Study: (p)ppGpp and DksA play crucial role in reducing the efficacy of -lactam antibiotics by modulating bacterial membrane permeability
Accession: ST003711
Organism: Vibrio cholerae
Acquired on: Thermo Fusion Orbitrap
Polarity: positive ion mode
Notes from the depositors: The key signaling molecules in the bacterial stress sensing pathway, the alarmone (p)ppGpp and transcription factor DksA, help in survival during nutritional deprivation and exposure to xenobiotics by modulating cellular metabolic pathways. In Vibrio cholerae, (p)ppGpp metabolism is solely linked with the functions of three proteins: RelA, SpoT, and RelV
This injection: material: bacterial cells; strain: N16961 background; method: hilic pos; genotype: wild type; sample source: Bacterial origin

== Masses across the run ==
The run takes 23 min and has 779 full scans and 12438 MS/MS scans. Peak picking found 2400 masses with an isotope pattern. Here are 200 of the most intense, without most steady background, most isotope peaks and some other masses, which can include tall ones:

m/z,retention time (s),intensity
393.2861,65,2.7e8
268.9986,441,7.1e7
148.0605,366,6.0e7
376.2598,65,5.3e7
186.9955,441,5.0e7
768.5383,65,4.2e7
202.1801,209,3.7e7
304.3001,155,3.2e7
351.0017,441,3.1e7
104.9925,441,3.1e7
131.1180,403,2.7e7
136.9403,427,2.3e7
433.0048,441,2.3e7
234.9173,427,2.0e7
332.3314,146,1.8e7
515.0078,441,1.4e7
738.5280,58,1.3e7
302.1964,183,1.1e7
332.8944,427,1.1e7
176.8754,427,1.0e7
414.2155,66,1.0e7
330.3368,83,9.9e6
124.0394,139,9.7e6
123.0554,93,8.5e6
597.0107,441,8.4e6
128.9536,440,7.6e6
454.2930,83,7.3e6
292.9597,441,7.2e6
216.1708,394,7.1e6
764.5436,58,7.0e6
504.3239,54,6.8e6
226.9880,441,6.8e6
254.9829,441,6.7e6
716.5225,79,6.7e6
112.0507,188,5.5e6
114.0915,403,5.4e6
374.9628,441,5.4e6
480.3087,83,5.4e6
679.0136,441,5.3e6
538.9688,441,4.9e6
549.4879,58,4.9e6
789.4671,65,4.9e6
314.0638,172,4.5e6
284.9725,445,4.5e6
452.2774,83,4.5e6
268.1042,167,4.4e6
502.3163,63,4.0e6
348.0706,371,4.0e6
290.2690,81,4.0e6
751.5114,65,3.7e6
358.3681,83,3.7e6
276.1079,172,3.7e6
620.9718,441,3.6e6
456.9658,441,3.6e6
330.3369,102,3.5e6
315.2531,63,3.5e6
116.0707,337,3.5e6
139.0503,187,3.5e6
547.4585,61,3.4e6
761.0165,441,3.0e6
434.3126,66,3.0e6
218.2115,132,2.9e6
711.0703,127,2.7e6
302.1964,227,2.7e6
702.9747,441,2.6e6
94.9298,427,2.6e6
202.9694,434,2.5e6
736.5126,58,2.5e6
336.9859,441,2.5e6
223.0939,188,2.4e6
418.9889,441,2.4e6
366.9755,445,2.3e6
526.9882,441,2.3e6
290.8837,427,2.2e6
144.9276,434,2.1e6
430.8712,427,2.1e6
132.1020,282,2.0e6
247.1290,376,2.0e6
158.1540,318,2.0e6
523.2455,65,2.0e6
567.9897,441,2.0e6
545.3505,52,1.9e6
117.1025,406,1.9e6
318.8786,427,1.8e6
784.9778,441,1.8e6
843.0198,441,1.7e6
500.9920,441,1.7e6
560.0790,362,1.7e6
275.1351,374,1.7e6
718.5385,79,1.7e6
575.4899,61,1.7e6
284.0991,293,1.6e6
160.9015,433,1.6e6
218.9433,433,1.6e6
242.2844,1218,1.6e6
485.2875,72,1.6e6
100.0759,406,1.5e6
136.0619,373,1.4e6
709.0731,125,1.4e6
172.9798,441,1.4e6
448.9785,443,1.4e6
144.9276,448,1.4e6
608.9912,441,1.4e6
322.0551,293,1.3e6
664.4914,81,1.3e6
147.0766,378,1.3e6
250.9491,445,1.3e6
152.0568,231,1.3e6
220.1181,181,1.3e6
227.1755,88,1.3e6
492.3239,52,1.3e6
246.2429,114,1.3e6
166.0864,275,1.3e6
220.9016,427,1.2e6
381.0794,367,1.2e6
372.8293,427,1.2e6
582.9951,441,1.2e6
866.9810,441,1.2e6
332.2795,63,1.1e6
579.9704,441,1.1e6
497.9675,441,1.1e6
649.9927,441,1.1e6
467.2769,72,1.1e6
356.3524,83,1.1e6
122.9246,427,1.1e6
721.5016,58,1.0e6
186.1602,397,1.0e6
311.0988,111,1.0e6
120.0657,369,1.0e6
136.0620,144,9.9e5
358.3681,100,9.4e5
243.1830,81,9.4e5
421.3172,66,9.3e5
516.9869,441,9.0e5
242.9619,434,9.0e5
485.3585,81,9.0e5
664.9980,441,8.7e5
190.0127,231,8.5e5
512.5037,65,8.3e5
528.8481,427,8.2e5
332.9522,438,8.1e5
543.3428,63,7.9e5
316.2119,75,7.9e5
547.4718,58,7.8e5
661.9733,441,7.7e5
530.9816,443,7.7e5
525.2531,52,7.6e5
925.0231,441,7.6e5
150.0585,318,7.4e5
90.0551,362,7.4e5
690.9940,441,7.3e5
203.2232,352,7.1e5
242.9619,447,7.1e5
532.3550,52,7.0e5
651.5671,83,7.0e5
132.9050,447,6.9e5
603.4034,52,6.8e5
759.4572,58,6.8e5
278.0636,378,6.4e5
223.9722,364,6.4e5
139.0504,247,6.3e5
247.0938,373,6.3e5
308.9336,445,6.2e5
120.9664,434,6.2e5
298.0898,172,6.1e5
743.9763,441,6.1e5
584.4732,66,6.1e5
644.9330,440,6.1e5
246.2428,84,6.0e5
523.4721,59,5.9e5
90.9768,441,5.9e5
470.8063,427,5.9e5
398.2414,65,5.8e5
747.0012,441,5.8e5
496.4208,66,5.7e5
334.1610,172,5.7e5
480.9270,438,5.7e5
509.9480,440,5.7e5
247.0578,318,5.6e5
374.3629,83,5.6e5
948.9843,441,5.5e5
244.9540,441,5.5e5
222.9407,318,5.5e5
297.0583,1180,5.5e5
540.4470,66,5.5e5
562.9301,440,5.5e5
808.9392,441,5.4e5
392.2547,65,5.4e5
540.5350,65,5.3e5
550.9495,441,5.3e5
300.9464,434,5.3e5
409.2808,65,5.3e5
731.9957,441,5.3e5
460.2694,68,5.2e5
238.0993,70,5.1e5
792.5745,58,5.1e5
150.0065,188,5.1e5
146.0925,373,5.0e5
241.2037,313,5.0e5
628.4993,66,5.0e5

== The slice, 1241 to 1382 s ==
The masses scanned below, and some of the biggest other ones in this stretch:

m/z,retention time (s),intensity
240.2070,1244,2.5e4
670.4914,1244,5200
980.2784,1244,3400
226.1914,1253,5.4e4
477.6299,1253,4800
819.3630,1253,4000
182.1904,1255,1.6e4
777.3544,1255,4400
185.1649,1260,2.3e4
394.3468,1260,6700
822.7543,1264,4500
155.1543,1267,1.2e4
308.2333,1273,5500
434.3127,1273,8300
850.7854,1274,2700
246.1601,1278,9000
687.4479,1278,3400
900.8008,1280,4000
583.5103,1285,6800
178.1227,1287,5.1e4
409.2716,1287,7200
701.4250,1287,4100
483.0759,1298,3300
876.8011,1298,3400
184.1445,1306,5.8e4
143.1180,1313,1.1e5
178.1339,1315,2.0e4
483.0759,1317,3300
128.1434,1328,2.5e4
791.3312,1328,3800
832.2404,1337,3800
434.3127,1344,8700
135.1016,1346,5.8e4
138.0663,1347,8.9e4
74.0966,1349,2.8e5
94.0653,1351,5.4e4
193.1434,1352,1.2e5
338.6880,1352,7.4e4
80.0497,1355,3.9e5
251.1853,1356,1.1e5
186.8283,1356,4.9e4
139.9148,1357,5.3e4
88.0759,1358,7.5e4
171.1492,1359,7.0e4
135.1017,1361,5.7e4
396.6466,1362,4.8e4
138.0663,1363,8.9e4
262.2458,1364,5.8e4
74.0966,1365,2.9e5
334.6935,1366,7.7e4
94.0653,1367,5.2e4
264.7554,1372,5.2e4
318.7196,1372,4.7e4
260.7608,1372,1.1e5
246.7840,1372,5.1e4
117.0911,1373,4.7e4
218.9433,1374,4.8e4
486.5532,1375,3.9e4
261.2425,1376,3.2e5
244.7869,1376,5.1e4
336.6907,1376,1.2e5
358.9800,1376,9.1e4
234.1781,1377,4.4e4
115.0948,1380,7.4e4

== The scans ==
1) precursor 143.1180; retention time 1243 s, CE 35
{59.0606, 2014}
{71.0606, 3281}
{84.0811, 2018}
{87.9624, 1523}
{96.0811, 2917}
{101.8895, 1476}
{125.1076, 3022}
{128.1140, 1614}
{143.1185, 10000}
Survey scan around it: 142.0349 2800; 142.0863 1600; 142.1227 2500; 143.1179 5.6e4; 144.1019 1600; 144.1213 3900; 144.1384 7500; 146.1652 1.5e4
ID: Composition C7H15N2O+; not identified further.
Fragment ions: 59.0606: C2H7N2+ loss of C5H8O; 71.0606: C3H7N2+ loss of C4H8O; 84.0811: C5H10N+ loss of C2H5NO; 96.0811: C6H10N+ loss of CH5NO; 125.1076: C7H13N2+ loss of H2O; 143.1185: precursor

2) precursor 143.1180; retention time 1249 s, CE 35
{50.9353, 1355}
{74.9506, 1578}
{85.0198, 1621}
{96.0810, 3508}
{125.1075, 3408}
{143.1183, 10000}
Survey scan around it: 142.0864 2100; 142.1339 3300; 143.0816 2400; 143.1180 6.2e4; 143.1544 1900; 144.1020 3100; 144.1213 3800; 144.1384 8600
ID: Composition C7H15N2O+; not identified further.
Ranked candidates for C7H14N2O [M+H]+: OCC12CNCC1CNC2: 0.37; 3,8-diazabicyclo[3.2.1]octan-2-ylmethanol, OCC1NCC2CCC1N2: 0.05; something else: 0.58
Fragment ions: 96.0810: C6H10N+ loss of CH5NO; 125.1075: C7H13N2+ loss of H2O; 143.1183: precursor

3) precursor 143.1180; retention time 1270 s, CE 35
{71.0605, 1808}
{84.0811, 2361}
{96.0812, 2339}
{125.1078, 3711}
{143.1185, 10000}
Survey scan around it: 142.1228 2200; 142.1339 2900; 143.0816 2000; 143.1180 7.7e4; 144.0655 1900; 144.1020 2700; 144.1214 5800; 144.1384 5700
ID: Ion C7H15N2O+, likely [M+H]+ of C7H14N2O; structure open.
Fragment ions: 71.0605: C3H7N2+ loss of C4H8O; 84.0811: C5H10N+ loss of C2H5NO; 96.0812: C6H10N+ loss of CH5NO; 125.1078: C7H13N2+ loss of H2O; 143.1185: precursor

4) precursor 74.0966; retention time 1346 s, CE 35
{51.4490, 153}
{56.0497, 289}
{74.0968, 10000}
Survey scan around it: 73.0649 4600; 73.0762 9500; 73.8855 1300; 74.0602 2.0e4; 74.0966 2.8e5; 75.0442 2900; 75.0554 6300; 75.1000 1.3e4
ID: Best ion formula, uncertain: C4H12N+. A better scan would help confirm this.

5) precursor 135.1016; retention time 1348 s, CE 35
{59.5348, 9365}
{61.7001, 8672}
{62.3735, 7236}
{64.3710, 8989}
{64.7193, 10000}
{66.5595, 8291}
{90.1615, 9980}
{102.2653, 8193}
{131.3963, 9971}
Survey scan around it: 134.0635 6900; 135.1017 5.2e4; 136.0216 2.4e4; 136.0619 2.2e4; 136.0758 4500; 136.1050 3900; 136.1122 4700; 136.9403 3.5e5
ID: Composition C6H15O3+; not identified further. A better scan would help confirm this. Much of the strong signal is not assigned to this ion.

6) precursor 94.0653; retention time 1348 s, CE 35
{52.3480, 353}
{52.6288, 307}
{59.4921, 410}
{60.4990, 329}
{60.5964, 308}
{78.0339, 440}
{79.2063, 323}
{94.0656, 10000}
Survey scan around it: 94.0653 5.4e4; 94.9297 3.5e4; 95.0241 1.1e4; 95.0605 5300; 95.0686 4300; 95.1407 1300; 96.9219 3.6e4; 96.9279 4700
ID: Composition C6H8N+; not identified further. A better scan would help confirm this.

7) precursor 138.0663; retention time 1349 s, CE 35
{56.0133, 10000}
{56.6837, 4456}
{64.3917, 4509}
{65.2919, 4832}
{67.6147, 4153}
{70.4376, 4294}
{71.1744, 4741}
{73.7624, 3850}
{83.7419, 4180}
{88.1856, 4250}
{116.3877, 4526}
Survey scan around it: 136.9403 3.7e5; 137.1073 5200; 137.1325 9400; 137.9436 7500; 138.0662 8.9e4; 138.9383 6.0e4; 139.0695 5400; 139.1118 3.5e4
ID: Composition C6H8N3O+; not identified further. A better scan would help confirm this. Much of the strong signal is not assigned to this ion.

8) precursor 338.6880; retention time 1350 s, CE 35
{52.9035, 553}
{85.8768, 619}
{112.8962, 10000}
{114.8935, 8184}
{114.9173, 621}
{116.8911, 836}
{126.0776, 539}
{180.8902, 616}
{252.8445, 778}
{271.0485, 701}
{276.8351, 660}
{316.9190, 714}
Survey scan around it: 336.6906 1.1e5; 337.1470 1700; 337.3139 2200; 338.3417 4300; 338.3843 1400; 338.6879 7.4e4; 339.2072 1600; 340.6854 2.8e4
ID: Reads as inorganic or metal-containing ion. A better scan would help confirm this.

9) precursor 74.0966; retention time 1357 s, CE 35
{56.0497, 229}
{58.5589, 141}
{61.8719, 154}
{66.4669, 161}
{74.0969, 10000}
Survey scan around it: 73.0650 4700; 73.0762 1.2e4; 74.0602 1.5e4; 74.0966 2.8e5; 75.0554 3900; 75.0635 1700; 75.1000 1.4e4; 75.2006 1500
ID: Best ion formula, uncertain: C4H12N+. A better scan would help confirm this.

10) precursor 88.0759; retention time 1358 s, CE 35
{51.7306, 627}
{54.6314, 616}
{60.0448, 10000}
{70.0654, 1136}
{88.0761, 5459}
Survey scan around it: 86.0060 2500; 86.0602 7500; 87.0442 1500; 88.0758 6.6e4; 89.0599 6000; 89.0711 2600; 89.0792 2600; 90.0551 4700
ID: Ion C4H10NO+, likely [M+H]+ of C4H9NO; structure open.
Ranked candidates for C4H9NO [M+H]+: N-ethylacetamide, CCNC(C)=O: 0.27; Butyramide, CCCC(N)=O: 0.08; something else: 0.65
Fragment ions: 60.0448: C2H6NO+ loss of C2H4; 70.0654: C4H8N+ loss of H2O; 88.0761: precursor

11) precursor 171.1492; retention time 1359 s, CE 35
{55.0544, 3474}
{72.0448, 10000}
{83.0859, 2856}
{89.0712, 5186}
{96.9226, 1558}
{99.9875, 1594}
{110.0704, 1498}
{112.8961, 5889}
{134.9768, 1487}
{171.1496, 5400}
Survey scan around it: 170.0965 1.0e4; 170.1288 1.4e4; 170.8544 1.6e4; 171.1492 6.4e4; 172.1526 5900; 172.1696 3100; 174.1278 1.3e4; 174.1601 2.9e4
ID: [M+H]+ of C9H18N2O; best candidate, uncertain: 3-Cyclohexyl-1,1-dimethylurea, CN(C)C(=O)NC1CCCCC1.
Ranked candidates for C9H18N2O [M+H]+: 3-Cyclohexyl-1,1-dimethylurea, CN(C)C(=O)NC1CCCCC1: 0.59; N,N,4,4,6-pentamethyl-5,6-dihydro-1,3-oxazin-2-amine, CC1CC(C)(C)N=C(N(C)C)O1: 0.05; something else: 0.36
Fragment ions: 55.0544: C4H7+; 72.0448: C3H6NO+ loss of C6H13N; 83.0859: C6H11+ loss of C3H8N2O; 89.0712: C3H9N2O+ loss of C6H10; 171.1496: precursor

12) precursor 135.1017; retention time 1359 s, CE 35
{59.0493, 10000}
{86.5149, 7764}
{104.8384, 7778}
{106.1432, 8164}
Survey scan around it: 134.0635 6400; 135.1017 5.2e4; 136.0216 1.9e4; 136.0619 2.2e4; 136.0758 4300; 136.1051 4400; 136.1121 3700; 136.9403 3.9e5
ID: Composition C6H15O3+; not identified further. A better scan would help confirm this. Much of the strong signal is not assigned to this ion.

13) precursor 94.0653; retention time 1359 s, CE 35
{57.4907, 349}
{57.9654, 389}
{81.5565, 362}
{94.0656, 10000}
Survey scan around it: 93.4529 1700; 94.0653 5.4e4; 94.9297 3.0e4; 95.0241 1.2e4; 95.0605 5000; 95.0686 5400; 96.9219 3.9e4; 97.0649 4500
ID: Composition C6H8N+; not identified further. A better scan would help confirm this.

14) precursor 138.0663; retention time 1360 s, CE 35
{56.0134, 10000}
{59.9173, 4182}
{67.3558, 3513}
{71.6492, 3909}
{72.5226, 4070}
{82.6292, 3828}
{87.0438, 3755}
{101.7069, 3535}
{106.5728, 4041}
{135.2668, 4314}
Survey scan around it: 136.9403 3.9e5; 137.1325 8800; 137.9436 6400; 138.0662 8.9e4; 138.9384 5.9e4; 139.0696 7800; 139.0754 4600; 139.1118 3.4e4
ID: Composition C6H8N3O+; not identified further. Much of the strong signal is not assigned to this ion.

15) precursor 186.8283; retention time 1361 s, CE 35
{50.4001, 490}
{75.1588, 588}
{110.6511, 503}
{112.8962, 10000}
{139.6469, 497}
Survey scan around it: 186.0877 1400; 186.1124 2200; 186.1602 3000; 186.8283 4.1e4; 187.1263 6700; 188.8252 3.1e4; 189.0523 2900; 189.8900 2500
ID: Reads as inorganic or metal-containing ion. A better scan would help confirm this.

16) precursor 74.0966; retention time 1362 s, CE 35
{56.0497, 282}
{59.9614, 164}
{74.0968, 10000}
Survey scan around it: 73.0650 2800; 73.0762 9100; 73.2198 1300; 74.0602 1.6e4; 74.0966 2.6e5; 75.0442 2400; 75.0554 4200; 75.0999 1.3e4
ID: Best ion formula, uncertain: C4H12N+. A better scan would help confirm this.

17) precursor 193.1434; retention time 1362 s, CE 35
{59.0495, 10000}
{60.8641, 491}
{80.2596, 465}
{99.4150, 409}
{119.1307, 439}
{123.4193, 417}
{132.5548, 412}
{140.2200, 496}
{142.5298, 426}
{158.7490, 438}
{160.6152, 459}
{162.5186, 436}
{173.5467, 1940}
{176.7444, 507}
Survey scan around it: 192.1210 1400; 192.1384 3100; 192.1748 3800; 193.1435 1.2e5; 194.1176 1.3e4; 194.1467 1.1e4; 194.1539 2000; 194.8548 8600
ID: Composition C9H21O4+; not identified further. A better scan would help confirm this.
Fragment ions: 59.0495: C3H7O+

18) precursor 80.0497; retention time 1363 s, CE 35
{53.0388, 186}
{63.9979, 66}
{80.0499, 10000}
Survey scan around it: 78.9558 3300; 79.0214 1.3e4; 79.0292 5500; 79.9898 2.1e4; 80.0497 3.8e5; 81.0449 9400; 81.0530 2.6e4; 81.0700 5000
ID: Best ion formula, uncertain: C5H6N+.
Fragment ions: 53.0388: C4H5+ loss of HCN; 80.0499: precursor

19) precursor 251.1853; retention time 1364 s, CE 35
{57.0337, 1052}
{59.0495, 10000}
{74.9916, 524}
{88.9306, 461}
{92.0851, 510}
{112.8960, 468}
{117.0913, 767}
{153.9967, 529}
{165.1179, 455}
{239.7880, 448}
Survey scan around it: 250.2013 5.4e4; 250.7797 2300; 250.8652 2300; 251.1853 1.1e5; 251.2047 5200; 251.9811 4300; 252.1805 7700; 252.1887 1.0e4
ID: [M+H]+ of C12H26O5; a weak lead is Tetrapropylene glycol, CC(O)COC(C)COC(C)COC(C)CO or something close to it. Class: Organooxygen compounds.
Ranked candidates for C12H26O5 [M+H]+: Tetrapropylene glycol, CC(O)COC(C)COC(C)COC(C)CO: 0.32; CC(O)COCC(C)OC(C)COCC(C)O: 0.07; 1-[2-[2-(2-hydroxypropoxy)propoxy]propoxy]propan-2-ol, CC(O)COCC(C)OCC(C)OCC(C)O: 0.06; 3-[3-[3-(3-hydroxypropoxy)propoxy]propoxy]propan-1-ol, OCCCOCCCOCCCOCCCO: 0.04; something else: 0.51
Fragment ions: 57.0337: C3H5O+; 59.0495: C3H7O+; 117.0913: C6H13O2+

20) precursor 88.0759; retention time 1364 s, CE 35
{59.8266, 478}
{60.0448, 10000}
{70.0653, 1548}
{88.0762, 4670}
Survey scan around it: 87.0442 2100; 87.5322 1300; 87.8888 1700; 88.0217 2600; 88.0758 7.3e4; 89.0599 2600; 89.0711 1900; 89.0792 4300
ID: Ion C4H10NO+, likely [M+H]+ of C4H9NO; structure open.
Ranked candidates for C4H9NO [M+H]+: N-ethylacetamide, CCNC(C)=O: 0.27; Butyramide, CCCC(N)=O: 0.08; something else: 0.65
Fragment ions: 60.0448: C2H6NO+ loss of C2H4; 70.0653: C4H8N+ loss of H2O; 88.0762: precursor

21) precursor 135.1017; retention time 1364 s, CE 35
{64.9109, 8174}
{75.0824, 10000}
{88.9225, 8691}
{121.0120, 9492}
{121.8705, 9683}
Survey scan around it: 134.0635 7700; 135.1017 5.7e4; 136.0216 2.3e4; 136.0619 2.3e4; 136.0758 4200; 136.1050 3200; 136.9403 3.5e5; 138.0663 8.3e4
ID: Best ion formula, uncertain: C6H15O3+. Much of the strong signal is not assigned to this ion.

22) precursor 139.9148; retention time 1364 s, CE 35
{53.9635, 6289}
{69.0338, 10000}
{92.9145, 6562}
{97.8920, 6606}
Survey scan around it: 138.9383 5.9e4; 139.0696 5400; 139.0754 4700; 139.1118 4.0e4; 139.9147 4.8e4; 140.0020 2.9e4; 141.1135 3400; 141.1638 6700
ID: Reads as inorganic or metal-containing ion.

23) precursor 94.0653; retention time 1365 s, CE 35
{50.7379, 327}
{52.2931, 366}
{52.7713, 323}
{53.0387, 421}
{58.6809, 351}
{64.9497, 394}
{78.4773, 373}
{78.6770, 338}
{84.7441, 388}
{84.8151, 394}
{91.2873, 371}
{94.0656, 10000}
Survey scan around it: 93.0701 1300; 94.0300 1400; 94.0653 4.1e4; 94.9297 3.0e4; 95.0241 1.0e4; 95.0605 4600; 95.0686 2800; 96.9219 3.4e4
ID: Composition C6H8N+; not identified further. A better scan would help confirm this.

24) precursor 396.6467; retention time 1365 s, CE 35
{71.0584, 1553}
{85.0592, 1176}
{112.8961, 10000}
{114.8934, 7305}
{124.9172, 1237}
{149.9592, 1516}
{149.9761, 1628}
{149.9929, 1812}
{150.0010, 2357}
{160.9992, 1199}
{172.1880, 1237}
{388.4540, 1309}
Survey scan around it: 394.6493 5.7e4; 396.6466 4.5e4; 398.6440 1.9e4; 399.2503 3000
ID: Reads as inorganic or metal-containing ion.

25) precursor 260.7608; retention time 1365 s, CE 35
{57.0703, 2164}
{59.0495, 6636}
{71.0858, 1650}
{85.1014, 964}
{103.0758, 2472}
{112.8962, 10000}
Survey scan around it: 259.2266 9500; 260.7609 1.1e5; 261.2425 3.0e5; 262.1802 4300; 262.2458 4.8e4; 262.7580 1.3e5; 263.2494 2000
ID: By mass alone: 59.0495 C3H7O+, 57.0703 C4H9+. The spectrum may be mixed.

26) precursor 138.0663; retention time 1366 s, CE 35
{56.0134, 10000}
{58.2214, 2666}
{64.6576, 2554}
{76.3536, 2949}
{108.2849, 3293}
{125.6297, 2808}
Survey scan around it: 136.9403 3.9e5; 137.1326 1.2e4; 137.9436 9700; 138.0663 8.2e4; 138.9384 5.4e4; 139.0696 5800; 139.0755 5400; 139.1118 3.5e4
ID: Composition C6H8N3O+; not identified further. A better scan would help confirm this. Much of the strong signal is not assigned to this ion.

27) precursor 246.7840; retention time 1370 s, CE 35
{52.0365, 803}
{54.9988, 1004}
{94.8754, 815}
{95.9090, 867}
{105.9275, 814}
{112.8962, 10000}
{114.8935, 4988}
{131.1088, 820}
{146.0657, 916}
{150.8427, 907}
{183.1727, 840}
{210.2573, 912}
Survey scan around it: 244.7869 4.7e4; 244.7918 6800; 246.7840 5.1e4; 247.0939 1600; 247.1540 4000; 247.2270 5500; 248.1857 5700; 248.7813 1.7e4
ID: Reads as inorganic or metal-containing ion.

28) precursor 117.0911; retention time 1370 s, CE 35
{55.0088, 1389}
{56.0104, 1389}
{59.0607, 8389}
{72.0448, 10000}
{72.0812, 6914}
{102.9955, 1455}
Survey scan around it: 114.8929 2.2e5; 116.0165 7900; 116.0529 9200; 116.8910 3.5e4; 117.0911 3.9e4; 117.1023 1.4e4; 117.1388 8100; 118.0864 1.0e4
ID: Best ion formula, uncertain: C6H13O2+. Possibly formed in the source. Much of the strong signal is not assigned to this ion. The spectrum may be mixed.

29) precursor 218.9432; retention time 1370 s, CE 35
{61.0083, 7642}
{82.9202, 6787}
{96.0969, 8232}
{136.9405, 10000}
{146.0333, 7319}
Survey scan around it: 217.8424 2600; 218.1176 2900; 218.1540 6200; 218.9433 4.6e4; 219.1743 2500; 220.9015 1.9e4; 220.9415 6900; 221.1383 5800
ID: Reads as inorganic or metal-containing ion. A better scan would help confirm this.

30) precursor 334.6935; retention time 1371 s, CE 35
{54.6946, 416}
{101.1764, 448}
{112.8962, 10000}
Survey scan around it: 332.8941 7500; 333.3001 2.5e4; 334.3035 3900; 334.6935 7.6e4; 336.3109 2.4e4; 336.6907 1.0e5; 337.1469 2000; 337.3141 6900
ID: Reads as inorganic or metal-containing ion. A better scan would help confirm this.

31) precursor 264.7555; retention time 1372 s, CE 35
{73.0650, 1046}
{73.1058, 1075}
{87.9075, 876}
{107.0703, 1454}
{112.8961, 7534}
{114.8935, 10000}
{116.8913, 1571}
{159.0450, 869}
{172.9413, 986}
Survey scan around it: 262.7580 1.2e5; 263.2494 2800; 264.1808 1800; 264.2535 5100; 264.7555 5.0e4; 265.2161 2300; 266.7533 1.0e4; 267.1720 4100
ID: No confident match or formula.

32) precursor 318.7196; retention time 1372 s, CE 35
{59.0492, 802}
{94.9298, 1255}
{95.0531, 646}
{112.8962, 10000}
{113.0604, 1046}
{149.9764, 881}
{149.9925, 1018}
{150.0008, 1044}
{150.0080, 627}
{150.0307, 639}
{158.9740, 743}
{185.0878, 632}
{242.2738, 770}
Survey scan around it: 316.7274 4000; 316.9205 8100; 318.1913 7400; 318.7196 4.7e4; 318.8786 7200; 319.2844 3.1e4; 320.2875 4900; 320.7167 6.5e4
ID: Reads as inorganic or metal-containing ion. The spectrum may be mixed.

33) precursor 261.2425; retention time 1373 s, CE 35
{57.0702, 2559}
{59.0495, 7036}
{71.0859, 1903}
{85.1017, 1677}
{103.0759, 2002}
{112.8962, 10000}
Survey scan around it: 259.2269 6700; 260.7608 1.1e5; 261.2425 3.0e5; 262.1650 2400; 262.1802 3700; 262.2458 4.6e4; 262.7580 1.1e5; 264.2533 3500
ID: Ion C15H33O3+, likely [M+H]+ of C15H32O3; structure open. Class: Organooxygen compounds.
Ranked candidates for C15H32O3 [M+H]+: 1-[2-(2-methoxyethoxy)ethoxy]decane, CCCCCCCCCCOCCOCCOC: 0.45; something else: 0.55
Fragment ions: 57.0702: C4H9+; 59.0495: C3H7O+; 71.0859: C5H11+; 85.1017: C6H13+; 103.0759: C5H11O2+

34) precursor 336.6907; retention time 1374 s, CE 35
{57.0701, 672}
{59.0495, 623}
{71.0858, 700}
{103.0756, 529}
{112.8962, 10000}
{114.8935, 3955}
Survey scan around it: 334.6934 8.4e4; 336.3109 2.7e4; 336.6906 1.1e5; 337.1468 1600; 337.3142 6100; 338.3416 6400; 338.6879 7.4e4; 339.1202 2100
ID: Reads as inorganic or metal-containing ion.

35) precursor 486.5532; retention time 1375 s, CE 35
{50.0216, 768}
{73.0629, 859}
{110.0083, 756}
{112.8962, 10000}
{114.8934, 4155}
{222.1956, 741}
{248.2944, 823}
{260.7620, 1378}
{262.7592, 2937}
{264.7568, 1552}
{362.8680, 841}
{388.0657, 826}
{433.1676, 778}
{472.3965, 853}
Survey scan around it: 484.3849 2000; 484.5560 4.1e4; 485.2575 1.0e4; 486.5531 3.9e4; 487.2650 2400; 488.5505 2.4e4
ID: Reads as inorganic or metal-containing ion.

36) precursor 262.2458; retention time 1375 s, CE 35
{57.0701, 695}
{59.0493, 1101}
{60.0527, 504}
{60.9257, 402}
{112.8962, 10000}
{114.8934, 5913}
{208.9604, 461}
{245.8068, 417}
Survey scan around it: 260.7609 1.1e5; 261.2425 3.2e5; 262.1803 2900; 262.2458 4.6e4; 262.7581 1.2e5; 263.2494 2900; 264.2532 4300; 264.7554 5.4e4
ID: Composition C15H33O3+; not identified further. The selected precursor is its M+1 isotope peak. The spectrum may be mixed.

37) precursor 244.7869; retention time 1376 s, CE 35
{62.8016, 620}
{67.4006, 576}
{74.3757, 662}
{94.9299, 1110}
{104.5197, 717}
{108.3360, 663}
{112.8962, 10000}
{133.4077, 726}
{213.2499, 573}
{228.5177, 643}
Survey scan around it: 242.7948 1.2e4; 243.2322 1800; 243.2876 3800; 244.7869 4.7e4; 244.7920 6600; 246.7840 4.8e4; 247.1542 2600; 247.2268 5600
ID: Reads as inorganic or metal-containing ion. A better scan would help confirm this.

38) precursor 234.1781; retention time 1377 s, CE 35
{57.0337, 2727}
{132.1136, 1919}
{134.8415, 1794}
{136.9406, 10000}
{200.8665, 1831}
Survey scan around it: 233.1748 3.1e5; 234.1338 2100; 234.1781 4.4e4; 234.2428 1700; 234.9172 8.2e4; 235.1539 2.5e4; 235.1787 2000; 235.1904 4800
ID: Best ion formula, uncertain: C12H25O4+. The selected precursor is its M+1 isotope peak. The spectrum may be mixed.

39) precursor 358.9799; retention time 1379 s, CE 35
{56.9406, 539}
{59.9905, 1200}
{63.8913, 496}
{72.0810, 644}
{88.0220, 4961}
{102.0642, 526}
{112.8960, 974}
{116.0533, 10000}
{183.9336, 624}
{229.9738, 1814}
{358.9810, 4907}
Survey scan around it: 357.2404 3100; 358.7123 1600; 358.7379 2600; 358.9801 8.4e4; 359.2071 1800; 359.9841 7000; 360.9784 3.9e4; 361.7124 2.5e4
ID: Reads as aluminium adduct ion (AlC15H8O7S+).

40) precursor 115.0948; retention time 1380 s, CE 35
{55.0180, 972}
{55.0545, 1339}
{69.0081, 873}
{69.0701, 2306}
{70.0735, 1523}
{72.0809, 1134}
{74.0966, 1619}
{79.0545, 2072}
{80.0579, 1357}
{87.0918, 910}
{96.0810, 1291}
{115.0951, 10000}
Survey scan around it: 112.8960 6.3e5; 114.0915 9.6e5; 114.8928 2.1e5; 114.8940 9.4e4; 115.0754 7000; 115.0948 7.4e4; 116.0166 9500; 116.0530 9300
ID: [M+H]+ of C6H11NO; best candidate, uncertain: Caprolactam, OC1=NCCCCC1. The selected precursor is its M+1 isotope peak. The spectrum may be mixed.

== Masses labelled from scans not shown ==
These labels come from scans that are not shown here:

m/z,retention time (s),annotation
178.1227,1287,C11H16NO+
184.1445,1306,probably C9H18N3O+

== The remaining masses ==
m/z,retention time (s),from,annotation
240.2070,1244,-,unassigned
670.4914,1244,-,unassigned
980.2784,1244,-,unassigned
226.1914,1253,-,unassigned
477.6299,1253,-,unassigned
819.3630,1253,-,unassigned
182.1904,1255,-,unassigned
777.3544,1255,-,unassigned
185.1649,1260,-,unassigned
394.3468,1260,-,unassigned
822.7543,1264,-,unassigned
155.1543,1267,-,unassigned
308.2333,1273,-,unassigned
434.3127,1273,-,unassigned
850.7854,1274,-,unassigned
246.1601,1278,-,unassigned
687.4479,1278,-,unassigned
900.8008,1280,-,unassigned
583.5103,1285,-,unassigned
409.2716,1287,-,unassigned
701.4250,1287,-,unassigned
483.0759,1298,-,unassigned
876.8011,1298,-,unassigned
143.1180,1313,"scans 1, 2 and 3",probably C7H14N2O [M+H]+
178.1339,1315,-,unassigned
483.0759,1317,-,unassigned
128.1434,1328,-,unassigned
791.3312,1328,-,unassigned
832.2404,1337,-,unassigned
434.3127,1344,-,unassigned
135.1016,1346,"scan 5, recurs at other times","probably C6H15O3+ (the spectrum may be mixed) (perhaps background, or a peak's tail)"
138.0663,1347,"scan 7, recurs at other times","probably C6H8N3O+ (the spectrum may be mixed) (perhaps background, or a peak's tail)"
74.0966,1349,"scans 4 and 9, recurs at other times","tentatively C4H12N+ (perhaps background, or a peak's tail)"
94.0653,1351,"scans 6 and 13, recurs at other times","probably C6H8N+ (perhaps background, or a peak's tail)"
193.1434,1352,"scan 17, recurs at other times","probably C9H21O4+ (perhaps background, or a peak's tail)"
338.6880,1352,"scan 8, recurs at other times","probably an inorganic or metal-containing ion (perhaps background, or a peak's tail)"
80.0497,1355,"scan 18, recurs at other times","tentatively C5H6N+ (perhaps background, or a peak's tail)"
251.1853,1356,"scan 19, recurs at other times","tentatively Tetrapropylene glycol or an isomer, C12H26O5 [M+H]+, usually a lab contaminant (perhaps background, or a peak's tail)"
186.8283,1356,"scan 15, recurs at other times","probably an inorganic or metal-containing ion (perhaps background, or a peak's tail)"
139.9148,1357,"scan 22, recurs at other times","probably an inorganic or metal-containing ion (perhaps background, or a peak's tail)"
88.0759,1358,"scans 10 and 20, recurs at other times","probably C4H9NO [M+H]+ (perhaps background, or a peak's tail)"
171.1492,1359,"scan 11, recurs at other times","tentatively 3-Cyclohexyl-1,1-dimethylurea, C9H18N2O [M+H]+ (perhaps background, or a peak's tail)"
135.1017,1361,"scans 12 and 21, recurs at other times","probably C6H15O3+ (the spectrum may be mixed) (perhaps background, or a peak's tail)"
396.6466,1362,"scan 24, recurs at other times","probably an inorganic or metal-containing ion (perhaps background, or a peak's tail)"
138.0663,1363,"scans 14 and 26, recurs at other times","probably C6H8N3O+ (the spectrum may be mixed) (perhaps background, or a peak's tail)"
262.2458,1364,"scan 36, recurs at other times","perhaps an isotope peak of C15H33O3+ (perhaps background, or a peak's tail)"
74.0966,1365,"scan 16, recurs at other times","tentatively C4H12N+ (perhaps background, or a peak's tail)"
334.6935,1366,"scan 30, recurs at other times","probably an inorganic or metal-containing ion (perhaps background, or a peak's tail)"
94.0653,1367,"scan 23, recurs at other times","probably C6H8N+ (perhaps background, or a peak's tail)"
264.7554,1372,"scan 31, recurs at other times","unassigned (perhaps background, or a peak's tail)"
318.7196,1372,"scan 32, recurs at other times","probably an inorganic or metal-containing ion (perhaps background, or a peak's tail)"
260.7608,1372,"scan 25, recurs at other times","unassigned (perhaps background, or a peak's tail)"
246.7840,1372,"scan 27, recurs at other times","probably an inorganic or metal-containing ion (perhaps background, or a peak's tail)"
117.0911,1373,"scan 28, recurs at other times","tentatively C6H13O2+ (the spectrum may be mixed) (perhaps background, or a peak's tail)"
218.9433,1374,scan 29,probably an inorganic or metal-containing ion
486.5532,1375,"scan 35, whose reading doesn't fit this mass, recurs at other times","unassigned (perhaps background, or a peak's tail)"
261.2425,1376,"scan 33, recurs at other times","probably C15H32O3 [M+H]+ (perhaps background, or a peak's tail)"
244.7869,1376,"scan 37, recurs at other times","probably an inorganic or metal-containing ion (perhaps background, or a peak's tail)"
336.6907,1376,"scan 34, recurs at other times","probably an inorganic or metal-containing ion (perhaps background, or a peak's tail)"
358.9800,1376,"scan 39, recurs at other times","probably an aluminium adduct ion (perhaps background, or a peak's tail)"
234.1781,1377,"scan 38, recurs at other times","perhaps an isotope peak of C12H25O4+ (perhaps background, or a peak's tail)"
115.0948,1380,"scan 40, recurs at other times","perhaps an isotope peak of C6H12NO+ (perhaps background, or a peak's tail)"